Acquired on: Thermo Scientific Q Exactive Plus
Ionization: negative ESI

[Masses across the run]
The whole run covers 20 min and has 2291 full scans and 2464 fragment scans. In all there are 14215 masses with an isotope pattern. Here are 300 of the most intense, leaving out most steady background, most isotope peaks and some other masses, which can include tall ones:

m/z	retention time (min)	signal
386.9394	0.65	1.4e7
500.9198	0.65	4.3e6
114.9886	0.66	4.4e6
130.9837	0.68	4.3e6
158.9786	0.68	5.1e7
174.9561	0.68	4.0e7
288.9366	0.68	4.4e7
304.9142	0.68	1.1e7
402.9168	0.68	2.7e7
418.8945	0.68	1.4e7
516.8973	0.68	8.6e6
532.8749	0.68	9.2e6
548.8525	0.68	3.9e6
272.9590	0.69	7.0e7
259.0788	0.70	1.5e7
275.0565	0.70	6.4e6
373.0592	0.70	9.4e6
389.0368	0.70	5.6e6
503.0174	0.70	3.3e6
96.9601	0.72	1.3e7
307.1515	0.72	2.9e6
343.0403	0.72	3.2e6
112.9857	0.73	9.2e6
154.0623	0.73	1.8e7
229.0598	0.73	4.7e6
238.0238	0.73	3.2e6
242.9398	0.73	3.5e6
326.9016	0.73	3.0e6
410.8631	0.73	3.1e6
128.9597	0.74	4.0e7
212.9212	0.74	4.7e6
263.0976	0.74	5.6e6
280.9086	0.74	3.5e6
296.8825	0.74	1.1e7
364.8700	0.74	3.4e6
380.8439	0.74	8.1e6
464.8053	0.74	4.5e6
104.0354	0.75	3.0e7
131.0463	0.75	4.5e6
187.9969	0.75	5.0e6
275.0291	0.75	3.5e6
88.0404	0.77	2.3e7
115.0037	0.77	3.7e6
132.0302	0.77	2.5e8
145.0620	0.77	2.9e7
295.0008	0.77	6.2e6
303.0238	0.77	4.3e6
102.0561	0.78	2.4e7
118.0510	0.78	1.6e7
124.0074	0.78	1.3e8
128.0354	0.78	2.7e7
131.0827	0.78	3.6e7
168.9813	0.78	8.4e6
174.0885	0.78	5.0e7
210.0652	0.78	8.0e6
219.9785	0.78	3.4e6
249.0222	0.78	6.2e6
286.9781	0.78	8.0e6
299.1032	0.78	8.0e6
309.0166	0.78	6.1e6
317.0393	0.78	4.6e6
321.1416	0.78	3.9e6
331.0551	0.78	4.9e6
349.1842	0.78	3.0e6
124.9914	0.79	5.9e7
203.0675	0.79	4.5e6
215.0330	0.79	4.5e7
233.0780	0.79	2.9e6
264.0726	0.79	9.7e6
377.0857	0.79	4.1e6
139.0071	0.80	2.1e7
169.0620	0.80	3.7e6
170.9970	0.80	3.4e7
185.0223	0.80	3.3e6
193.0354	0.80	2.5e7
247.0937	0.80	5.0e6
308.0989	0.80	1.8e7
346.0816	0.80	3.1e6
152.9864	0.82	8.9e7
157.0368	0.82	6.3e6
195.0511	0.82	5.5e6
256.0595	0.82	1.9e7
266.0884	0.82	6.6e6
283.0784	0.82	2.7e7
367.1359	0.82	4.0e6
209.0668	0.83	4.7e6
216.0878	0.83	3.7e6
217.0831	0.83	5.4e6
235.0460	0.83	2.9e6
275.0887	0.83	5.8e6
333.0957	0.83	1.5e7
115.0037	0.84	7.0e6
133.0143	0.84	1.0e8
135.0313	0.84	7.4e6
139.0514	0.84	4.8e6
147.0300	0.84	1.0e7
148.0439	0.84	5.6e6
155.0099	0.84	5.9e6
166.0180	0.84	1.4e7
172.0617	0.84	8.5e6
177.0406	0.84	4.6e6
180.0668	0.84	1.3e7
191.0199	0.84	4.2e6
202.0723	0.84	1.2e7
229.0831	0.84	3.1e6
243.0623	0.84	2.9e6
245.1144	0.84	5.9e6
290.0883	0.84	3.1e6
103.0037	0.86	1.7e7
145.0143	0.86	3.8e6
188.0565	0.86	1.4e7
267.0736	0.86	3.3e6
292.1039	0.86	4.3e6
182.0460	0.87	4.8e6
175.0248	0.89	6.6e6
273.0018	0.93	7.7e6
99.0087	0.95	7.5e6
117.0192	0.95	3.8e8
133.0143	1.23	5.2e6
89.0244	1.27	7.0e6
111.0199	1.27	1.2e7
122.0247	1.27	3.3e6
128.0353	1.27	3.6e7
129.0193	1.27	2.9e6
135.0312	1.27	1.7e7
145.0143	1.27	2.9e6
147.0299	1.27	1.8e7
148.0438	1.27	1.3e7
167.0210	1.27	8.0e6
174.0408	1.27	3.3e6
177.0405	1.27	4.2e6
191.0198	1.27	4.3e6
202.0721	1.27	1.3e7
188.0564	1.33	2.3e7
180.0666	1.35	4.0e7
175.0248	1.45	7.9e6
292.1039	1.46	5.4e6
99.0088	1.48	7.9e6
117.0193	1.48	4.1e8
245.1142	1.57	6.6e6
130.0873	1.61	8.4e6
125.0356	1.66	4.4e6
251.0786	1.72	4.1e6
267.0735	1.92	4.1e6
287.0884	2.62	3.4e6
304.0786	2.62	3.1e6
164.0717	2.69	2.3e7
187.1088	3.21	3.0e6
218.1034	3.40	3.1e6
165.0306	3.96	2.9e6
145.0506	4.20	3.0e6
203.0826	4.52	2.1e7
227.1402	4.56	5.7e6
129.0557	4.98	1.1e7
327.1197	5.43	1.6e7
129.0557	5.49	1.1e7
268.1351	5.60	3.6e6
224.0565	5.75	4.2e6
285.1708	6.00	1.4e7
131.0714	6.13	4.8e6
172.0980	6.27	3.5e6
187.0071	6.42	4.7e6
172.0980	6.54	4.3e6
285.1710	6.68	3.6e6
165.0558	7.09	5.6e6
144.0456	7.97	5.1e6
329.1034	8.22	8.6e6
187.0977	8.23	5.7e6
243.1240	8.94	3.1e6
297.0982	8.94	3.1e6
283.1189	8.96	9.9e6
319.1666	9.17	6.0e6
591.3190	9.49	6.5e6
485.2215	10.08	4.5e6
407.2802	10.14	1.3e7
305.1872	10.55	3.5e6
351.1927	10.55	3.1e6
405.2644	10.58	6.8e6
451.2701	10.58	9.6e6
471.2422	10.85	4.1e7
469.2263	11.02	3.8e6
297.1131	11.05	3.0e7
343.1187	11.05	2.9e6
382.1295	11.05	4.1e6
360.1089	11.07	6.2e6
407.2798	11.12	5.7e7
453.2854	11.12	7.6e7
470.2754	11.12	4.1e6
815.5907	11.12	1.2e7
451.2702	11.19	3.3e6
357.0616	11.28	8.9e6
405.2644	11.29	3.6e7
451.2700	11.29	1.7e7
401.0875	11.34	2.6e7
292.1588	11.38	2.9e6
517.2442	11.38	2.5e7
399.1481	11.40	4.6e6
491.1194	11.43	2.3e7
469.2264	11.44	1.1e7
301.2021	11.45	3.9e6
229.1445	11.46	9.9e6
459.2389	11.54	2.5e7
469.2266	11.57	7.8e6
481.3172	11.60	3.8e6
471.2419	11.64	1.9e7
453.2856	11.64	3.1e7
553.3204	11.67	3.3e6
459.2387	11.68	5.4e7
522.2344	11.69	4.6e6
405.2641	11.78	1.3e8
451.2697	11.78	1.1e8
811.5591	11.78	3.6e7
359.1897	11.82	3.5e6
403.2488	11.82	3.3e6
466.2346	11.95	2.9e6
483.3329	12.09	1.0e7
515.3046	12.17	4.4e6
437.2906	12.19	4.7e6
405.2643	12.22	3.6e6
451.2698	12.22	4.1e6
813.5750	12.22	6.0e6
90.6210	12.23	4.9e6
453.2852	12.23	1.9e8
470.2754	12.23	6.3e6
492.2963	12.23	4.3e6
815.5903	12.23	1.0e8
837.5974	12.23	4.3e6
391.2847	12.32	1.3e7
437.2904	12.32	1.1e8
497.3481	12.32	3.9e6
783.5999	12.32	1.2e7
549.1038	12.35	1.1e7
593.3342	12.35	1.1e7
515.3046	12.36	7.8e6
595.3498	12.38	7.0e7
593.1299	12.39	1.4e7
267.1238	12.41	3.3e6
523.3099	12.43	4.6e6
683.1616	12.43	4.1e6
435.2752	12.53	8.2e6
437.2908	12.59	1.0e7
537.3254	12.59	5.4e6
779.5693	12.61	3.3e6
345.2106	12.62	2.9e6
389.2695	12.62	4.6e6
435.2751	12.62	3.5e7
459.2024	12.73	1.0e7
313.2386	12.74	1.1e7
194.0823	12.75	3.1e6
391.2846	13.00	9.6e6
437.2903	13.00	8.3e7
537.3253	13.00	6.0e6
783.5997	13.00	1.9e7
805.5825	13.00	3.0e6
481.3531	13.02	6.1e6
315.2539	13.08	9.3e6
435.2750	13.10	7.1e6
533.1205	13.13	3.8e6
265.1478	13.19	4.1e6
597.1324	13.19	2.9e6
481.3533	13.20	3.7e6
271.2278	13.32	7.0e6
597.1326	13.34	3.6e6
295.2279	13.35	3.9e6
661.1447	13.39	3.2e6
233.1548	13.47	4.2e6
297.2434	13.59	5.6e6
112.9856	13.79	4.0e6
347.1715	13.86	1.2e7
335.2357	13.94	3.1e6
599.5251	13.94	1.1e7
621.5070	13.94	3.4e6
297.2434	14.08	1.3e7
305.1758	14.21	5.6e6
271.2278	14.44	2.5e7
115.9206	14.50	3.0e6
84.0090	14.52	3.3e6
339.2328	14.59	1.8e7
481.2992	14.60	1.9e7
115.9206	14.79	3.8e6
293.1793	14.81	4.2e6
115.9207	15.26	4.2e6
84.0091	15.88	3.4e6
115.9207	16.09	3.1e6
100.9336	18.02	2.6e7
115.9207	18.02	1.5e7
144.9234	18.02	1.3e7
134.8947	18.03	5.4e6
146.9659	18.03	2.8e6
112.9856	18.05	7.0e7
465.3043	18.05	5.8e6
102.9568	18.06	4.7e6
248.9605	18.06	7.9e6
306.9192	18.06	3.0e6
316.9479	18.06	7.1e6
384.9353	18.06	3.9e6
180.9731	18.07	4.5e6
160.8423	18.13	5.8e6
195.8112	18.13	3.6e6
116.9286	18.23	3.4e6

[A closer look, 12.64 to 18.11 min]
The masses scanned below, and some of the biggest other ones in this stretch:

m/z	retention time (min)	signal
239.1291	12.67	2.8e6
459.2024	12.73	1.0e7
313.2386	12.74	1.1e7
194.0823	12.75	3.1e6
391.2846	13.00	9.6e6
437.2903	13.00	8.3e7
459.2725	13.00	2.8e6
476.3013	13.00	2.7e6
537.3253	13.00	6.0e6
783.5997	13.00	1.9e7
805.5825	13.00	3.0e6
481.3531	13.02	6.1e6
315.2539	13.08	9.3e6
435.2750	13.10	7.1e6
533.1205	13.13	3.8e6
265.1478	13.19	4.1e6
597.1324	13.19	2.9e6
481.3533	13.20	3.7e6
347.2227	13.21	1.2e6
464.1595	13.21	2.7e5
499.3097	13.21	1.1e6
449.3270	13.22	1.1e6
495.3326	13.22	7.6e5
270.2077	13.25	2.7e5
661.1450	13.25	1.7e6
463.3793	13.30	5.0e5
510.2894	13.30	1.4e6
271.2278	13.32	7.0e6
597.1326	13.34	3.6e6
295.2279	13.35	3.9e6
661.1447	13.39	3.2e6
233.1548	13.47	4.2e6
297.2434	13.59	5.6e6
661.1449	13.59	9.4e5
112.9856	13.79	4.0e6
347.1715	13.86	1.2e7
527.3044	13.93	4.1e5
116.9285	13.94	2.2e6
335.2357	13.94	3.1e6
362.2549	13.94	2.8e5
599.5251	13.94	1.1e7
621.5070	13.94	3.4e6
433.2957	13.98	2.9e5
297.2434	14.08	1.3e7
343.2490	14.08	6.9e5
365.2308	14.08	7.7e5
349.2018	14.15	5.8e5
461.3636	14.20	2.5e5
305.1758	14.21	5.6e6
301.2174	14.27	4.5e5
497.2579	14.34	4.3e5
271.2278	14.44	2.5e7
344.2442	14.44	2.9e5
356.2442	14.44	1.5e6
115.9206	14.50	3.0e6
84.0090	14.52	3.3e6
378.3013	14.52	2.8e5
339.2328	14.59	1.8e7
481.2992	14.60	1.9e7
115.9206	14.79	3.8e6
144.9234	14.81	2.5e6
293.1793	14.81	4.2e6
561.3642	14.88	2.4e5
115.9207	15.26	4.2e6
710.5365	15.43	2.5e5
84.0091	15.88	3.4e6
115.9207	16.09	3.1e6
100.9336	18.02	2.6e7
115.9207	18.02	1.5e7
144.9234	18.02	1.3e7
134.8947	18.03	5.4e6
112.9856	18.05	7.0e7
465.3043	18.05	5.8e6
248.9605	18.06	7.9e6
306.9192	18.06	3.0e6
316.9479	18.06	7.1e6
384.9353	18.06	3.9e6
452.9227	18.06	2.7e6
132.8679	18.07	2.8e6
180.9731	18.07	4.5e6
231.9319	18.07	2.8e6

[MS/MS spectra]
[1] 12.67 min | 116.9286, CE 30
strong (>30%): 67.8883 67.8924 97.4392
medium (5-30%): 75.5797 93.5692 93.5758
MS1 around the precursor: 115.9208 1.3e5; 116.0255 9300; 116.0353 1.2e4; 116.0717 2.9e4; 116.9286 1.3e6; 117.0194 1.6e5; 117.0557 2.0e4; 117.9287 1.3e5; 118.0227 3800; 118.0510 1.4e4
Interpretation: Likely inorganic or metal-containing ion. Confidence 0.80.

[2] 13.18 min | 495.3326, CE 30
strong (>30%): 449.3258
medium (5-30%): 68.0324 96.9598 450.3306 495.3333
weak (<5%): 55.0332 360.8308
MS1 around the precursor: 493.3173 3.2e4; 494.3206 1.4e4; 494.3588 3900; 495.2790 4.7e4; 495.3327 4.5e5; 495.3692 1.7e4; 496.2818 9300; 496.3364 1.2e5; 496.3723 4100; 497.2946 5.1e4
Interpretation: Composition C28H47O7-; not identified further. Confidence 0.97. Likely class: Steroids and steroid derivatives.
Peaks:
449.3258 C27H45O5-
495.3333 C28H47O7- precursor

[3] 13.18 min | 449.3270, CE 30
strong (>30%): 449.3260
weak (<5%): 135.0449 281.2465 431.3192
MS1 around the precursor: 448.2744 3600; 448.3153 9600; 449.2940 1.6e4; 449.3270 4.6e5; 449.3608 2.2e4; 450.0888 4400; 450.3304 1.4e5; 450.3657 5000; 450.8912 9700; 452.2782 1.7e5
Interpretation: Comes out with scan 2, which has this ion among its fragments, so it may be a piece formed before the scan. From this scan alone: Ion formula probably C27H45O5-. This scan alone may not settle the call.

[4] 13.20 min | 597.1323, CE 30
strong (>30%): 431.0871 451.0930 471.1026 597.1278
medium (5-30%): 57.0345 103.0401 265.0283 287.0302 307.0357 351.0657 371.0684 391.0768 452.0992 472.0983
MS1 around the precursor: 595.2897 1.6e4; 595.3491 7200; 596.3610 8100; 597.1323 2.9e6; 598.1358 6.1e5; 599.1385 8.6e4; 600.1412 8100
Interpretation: Formula: undetermined. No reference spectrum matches.

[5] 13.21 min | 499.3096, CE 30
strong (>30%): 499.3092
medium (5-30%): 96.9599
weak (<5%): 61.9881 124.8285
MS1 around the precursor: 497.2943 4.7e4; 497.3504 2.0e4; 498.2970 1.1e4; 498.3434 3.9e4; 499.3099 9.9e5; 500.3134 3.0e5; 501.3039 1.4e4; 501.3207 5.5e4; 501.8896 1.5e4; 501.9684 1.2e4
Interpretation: C27H47O6S-; most likely C27H48O6S as [M-H]-. No structure assigned. Confidence 0.96. Likely class: Steroids and steroid derivatives.
Peaks:
96.9599 HO4S-
499.3092 C27H47O6S- precursor
Candidates for C27H48O6S [M-H]-, with the chance of each:
CC(C)CCCC(C)C1CCC2C3CC(O)C4(O)CC(OS(=O)(=O)O)CCC4(C)C3CCC12C 18%
CC(C)C(CCC(C)C1CCC2C3C(O)CC4CC(O)CCC4(C)C3CCC12C)OS(=O)(=O)O 11%
CC(CCC(O)(OS(=O)(=O)O)C(C)C)C1CCC2C3C(O)CC4CCCCC4(C)C3CCC12C 6%
other 65%

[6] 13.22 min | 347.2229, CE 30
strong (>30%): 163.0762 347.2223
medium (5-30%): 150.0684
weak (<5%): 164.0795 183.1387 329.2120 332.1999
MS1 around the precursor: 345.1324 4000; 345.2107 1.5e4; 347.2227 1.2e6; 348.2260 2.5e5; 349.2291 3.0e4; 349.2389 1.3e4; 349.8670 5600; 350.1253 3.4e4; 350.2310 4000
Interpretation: Tentatively 7'-Carboxy-alpha-chromanol, Cc1c(C)c2c(c(C)c1O)CCC(C)(CCCC(C)CCC(=O)O)O2 (C21H32O4, [M-H]-). Confidence 0.68. Likely class: Benzopyrans.
Peaks:
150.0684 C9H10O2-•
163.0762 C10H11O2-
183.1387 C11H19O2-
347.2223 C21H31O4- precursor
Candidates for C21H32O4 [M-H]-, with the chance of each:
7'-Carboxy-alpha-chromanol, Cc1c(C)c2c(c(C)c1O)CCC(C)(CCCC(C)CCC(=O)O)O2 68%
other 32%

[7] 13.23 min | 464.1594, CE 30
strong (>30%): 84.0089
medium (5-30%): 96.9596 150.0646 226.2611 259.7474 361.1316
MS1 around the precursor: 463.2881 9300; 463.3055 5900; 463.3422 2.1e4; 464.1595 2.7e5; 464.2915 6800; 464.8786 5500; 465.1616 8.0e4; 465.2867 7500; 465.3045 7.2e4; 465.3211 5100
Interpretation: Ranked ion formulas (unconfirmed): C19H30NO10S- 0.50. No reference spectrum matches.

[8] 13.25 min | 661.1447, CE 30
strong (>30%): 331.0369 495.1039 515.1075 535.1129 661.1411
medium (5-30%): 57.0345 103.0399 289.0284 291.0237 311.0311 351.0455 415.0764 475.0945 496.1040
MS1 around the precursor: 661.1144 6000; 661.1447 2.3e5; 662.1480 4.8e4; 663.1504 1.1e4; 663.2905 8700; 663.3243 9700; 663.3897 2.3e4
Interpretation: Formula: undetermined. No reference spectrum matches.

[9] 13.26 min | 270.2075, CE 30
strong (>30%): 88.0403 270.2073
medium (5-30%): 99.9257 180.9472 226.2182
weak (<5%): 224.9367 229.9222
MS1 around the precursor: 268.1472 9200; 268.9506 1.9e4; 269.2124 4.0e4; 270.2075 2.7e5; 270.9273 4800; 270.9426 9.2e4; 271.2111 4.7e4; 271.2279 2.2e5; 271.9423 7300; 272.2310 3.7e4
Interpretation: [M-H]- of C15H29NO3; probably N-Dodecanoyl-N-methylglycine, CCCCCCCCCCCC(=O)N(C)CC(=O)O or a near isomer. Confidence 0.80. Likely class: Carboxylic acids and derivatives.
Peaks:
88.0403 C3H6NO2-
226.2182 C14H28NO-
270.2073 C15H28NO3- precursor
Candidates for C15H29NO3 [M-H]-, with the chance of each:
N-Dodecanoyl-N-methylglycine, CCCCCCCCCCCC(=O)N(C)CC(=O)O 45%
2-(dodecanoylamino)propanoic acid, CCCCCCCCCCCC(=O)NC(C)C(=O)O 6%
other 49%

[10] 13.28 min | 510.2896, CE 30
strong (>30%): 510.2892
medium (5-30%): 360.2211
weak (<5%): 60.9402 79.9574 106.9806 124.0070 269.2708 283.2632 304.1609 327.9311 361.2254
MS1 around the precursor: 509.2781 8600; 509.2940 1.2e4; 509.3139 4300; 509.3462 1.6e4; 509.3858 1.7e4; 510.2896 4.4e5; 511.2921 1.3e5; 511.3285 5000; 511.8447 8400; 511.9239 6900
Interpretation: Ranked ion formulas (unconfirmed): C27H44NO6S- 0.68. Top candidate: [M-H]- of C27H45NO6S. Under C27H44NO6S-: fragment formulas: 360.2211 C18H34NO4S-, 124.0070 C2H6NO3S-, 106.9806 C2H3O3S-. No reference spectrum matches.

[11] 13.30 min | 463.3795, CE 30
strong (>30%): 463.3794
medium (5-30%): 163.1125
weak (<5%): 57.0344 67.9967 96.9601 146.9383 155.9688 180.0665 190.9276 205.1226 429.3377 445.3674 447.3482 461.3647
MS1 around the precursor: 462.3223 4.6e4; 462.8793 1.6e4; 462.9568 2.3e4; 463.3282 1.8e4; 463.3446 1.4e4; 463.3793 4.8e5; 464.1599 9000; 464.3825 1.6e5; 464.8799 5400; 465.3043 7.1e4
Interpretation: Ion formula probably C29H51O4-. Confidence 0.89.
Peaks:
57.0344 C3H5O-
163.1125 C11H15O-
205.1226 C13H17O2-
429.3377 C28H45O3-
445.3674 C29H49O3-
447.3482 C28H47O4-
463.3794 C29H51O4- precursor

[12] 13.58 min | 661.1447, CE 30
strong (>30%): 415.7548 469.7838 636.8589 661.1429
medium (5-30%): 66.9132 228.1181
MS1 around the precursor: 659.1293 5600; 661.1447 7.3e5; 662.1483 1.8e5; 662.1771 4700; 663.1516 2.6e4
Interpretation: Likely inorganic or metal-containing ion. Confidence 0.65.

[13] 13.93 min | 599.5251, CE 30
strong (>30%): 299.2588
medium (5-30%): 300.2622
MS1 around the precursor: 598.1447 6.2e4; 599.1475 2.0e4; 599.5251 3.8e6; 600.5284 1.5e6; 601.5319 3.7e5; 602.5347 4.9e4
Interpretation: Composition C36H71O6-; not identified further. Confidence 0.99. Likely class: Fatty Acyls.
Peaks:
299.2588 C18H35O3-

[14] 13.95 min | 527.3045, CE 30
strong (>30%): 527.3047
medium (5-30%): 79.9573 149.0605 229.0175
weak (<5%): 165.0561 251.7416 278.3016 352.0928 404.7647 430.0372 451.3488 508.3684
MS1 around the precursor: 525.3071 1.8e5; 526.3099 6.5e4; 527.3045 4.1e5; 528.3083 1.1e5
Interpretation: Ion formula probably C28H47O7S-. Another ion of the same compound would help confirm this. Confidence 0.65.
Peaks:
149.0605 C9H9O2-
165.0561 C9H9O3-
229.0175 C9H9O5S-
527.3047 C28H47O7S- precursor

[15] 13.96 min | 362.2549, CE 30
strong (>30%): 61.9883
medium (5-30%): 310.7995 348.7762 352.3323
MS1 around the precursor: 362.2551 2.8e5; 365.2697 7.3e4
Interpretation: Composition C18H36NO6-; not identified further. Confidence 0.94.

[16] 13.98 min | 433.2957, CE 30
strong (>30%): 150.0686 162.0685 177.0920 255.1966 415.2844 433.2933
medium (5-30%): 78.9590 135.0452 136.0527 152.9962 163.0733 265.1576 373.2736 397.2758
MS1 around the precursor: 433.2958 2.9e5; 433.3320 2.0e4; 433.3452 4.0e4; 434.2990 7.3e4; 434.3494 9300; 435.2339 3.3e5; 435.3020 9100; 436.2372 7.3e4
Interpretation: Composition C26H41O5-; not identified further. Confidence 0.98.
Peaks:
135.0452 C8H7O2-
150.0686 C9H10O2-•
162.0685 C10H10O2-•
177.0920 C11H13O2-
255.1966 C15H27O3-
373.2736 C24H37O3-
415.2844 C26H39O4-
433.2933 C26H41O5- precursor

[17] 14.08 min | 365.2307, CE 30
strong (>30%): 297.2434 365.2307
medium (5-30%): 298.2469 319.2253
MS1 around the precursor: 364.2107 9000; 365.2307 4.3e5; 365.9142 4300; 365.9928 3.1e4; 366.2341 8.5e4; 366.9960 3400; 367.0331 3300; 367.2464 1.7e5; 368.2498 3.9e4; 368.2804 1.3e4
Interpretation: Composition C19H34NaO5-; not identified further. Another ion of the same compound would help confirm this. Confidence 0.98.
Peaks:
297.2434 C18H33O3-
319.2253 C18H32NaO3-
365.2307 C19H34NaO5- precursor

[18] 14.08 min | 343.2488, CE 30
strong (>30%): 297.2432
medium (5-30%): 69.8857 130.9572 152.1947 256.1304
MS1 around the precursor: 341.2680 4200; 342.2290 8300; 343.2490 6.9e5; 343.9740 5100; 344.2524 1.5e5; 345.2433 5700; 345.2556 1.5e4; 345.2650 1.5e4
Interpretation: Composition C19H35O5-; not identified further. Confidence 1.00. Likely class: Fatty Acyls.
Peaks:
297.2432 C18H33O3-

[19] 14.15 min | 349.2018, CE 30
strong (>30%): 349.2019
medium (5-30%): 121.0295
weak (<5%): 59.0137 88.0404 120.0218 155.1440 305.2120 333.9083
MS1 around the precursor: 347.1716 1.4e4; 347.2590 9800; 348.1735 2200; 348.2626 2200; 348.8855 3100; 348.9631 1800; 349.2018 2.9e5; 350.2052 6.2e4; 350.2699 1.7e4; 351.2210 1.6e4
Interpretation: C20H29O5-; most likely C20H30O5 as [M-H]-. No structure assigned. Confidence 0.80. Likely class: Benzene and substituted derivatives.
Peaks:
59.0137 C2H3O2-
121.0295 C7H5O2-
155.1440 C10H19O-
305.2120 C19H29O3-
349.2019 C20H29O5- precursor
Candidates for C20H30O5 [M-H]-, with the chance of each:
CCCCCCCCCCOCCOC(=O)c1ccc(C(=O)O)cc1 (in silico) 14%
other 86%

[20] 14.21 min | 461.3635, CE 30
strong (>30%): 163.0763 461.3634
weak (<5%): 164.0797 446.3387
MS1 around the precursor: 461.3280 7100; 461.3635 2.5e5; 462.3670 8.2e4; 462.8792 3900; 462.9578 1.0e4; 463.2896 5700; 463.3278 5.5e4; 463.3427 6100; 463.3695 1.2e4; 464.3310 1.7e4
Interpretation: Composition C29H49O4-; not identified further. Confidence 1.00. Likely class: Prenol lipids.
Peaks:
163.0763 C10H11O2-
461.3634 C29H49O4- precursor

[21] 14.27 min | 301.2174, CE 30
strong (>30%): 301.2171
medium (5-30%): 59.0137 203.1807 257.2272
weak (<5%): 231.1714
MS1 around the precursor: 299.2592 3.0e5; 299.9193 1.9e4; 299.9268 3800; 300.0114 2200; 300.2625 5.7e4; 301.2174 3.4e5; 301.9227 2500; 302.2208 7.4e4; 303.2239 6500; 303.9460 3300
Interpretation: Lipid FA 20:5 (C20H30O2, [M-H]-); chains and positions are not fixed. Confidence 0.91.
Peaks:
59.0137 C2H3O2-
203.1807 C15H23-
257.2272 C19H29-
301.2171 C20H29O2- precursor

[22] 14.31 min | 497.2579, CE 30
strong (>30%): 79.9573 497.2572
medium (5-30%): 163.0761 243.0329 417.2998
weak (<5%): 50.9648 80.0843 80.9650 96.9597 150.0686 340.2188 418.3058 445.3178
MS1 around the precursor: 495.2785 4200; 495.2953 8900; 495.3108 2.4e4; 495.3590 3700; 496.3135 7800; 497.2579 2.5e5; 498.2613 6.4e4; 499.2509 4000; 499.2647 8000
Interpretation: C26H41O7S-; most likely C26H42O7S as [M-H]-. No structure assigned. Confidence 1.00.
Peaks:
80.9650 HO3S-
96.9597 HO4S-
163.0761 C10H11O2-
243.0329 C10H11O5S-
417.2998 C26H41O4-
497.2572 C26H41O7S- precursor
Candidates for C26H42O7S [M-H]-, with the chance of each:
Cc1c(C)c2c(c(C)c1OS(=O)(=O)O)CCC(C)(CCCC(C)CCCC(C)CCC(=O)O)O2 (in silico) 21%
other 79%

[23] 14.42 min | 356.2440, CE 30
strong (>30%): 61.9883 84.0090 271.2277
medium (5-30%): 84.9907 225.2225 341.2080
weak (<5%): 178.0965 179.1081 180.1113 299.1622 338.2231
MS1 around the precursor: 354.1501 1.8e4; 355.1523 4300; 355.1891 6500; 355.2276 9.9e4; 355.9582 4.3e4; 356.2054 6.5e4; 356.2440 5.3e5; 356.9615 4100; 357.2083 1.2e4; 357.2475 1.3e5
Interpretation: Formula only (level 4): ion C19H34NO5-; adduct uncertain.
Peaks:
84.0090 C3H2NO2-
225.2225 C15H29O-
271.2277 C16H31O3-

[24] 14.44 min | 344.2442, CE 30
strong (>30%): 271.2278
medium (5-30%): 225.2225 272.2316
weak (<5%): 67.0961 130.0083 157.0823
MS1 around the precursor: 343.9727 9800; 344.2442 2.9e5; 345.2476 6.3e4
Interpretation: Ion formula probably C18H34NO5-. Confidence 0.78.
Peaks:
225.2225 C15H29O-
271.2278 C16H31O3-

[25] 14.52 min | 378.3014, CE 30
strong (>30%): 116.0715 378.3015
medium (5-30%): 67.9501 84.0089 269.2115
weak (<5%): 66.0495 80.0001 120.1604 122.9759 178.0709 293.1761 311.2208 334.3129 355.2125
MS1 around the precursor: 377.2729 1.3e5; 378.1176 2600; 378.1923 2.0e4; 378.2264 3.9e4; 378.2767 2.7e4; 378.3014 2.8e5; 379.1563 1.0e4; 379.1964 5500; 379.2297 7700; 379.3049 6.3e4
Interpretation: A weak lead: FA 18:2 amide of valine, C23H41NO3, [M-H]-. Confidence 0.59.
Peaks:
84.0089 C3H2NO2-
116.0715 C5H10NO2-
269.2115 C16H29O3-
378.3015 C23H40NO3- precursor

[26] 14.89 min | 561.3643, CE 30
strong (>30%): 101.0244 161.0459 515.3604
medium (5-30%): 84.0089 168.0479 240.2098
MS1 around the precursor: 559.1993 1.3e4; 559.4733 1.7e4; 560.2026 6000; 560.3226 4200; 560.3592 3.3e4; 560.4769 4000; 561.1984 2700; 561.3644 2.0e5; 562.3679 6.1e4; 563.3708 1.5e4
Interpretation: Formula: undetermined. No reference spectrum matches.

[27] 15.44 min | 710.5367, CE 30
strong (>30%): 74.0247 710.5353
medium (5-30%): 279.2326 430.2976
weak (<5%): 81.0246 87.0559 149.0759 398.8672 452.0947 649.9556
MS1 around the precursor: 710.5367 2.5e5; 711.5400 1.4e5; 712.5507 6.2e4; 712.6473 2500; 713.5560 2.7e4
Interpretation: [M-H]- of C44H73NO6; a weak lead is CCCCCC=CCC=CCCCCCCCC(=O)OC1CCC2(C)C(CCC3C2CC(O)C2(C)C(C(C)CCC(=O)NCC(=O)O)CCC32)C1 or something close to it. Confidence 0.65. Likely class: Steroids and steroid derivatives.
Peaks:
74.0247 C2H4NO2-
279.2326 C18H31O2-
710.5353 C44H72NO6- precursor

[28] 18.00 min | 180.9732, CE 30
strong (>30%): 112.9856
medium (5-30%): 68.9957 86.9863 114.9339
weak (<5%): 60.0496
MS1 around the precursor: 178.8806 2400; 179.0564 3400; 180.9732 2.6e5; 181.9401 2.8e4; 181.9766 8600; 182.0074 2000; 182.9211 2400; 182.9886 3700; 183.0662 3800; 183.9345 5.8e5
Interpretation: Likely inorganic or metal-containing ion. Confidence 0.80.

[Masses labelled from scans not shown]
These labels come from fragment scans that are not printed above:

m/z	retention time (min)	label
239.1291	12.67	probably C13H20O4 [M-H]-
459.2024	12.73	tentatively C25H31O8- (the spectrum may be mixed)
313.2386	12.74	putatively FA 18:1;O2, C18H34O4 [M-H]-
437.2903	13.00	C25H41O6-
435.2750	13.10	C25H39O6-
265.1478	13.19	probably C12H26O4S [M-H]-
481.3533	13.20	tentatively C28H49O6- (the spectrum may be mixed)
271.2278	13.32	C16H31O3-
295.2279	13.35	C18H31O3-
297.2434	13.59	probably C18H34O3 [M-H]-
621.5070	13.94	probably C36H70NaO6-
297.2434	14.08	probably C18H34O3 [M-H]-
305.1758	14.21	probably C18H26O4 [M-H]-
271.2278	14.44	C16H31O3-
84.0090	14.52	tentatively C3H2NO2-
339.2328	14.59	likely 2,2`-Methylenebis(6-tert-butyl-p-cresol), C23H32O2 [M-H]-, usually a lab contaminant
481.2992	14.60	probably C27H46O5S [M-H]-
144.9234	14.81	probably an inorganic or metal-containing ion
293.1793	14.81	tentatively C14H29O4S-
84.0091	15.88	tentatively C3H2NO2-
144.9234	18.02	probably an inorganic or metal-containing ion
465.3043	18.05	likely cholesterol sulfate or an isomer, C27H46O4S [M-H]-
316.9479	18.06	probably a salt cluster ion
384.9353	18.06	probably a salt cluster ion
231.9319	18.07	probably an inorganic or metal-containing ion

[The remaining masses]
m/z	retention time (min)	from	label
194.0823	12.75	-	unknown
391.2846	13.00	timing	probably [M-H]- of the molecule that gives 437.2903 (C24H40O4)
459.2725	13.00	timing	probably [M-H+HCOONa]- of the molecule that gives 437.2903 (C24H40O4)
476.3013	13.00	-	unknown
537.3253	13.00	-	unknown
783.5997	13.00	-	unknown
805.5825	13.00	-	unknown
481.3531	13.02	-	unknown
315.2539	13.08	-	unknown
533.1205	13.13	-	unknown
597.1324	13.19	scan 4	unknown
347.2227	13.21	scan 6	tentatively 7'-Carboxy-alpha-chromanol, C21H32O4 [M-H]-
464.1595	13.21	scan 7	unknown
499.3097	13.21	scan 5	probably C27H48O6S [M-H]-
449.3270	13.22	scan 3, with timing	C27H45O5-, probably an in-source fragment of the molecule that gives 495.3326 (C28H47O7-)
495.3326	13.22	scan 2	C28H47O7-
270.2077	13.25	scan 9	likely N-Dodecanoyl-N-methylglycine or an isomer, C15H29NO3 [M-H]-, usually a lab contaminant
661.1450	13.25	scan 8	unknown
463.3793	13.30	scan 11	tentatively C29H51O4-
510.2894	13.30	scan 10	unknown
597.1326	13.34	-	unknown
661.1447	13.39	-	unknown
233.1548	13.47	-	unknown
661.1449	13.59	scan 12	probably an inorganic or metal-containing ion
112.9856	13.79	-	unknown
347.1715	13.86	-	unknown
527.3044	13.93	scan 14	tentatively C28H47O7S-
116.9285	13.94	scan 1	probably an inorganic or metal-containing ion
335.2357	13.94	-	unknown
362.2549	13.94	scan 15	C18H36NO6-
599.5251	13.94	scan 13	C36H71O6-
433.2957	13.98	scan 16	C26H41O5-
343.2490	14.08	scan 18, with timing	probably [M+HCOO]- of the molecule that gives 297.2434 (C18H34O3)
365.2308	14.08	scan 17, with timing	probably [M-H+HCOONa]- of the molecule that gives 297.2434 (C18H34O3)
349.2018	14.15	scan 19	probably C20H30O5 [M-H]-
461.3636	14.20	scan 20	C29H49O4-
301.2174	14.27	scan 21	FA 20:5, C20H30O2 [M-H]-
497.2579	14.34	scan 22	probably C26H42O7S [M-H]-
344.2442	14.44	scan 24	tentatively C18H34NO5-
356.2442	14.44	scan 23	C19H34NO5-
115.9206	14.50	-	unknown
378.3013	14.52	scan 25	tentatively FA 18:2 amide of valine, C23H41NO3 [M-H]-
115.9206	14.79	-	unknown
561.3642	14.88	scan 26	unknown
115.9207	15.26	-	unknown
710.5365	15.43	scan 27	tentatively CCCCCC=CCC=CCCCCCCCC(=O)OC1CCC2(C)C(CCC3C2CC(O)C2(C)C(C(C)CCC(=O)NCC(=O)O)CCC32)C1 or an isomer, C44H73NO6 [M-H]-
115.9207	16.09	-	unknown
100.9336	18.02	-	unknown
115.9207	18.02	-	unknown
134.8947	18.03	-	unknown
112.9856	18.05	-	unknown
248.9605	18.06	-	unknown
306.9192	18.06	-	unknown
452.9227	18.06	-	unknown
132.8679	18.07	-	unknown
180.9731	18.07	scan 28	probably an inorganic or metal-containing ion

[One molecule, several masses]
- At 13.00 min, 3 masses probably come from one molecule, C24H40O4: 437.2903 [M+HCOO]-, 391.2846 [M-H]- and 459.2725 [M-H+HCOONa]-.
- At 14.08 min, 3 masses probably come from one molecule, C18H34O3: 297.2434 [M-H]-, 343.2490 [M+HCOO]- and 365.2308 [M-H+HCOONa]-.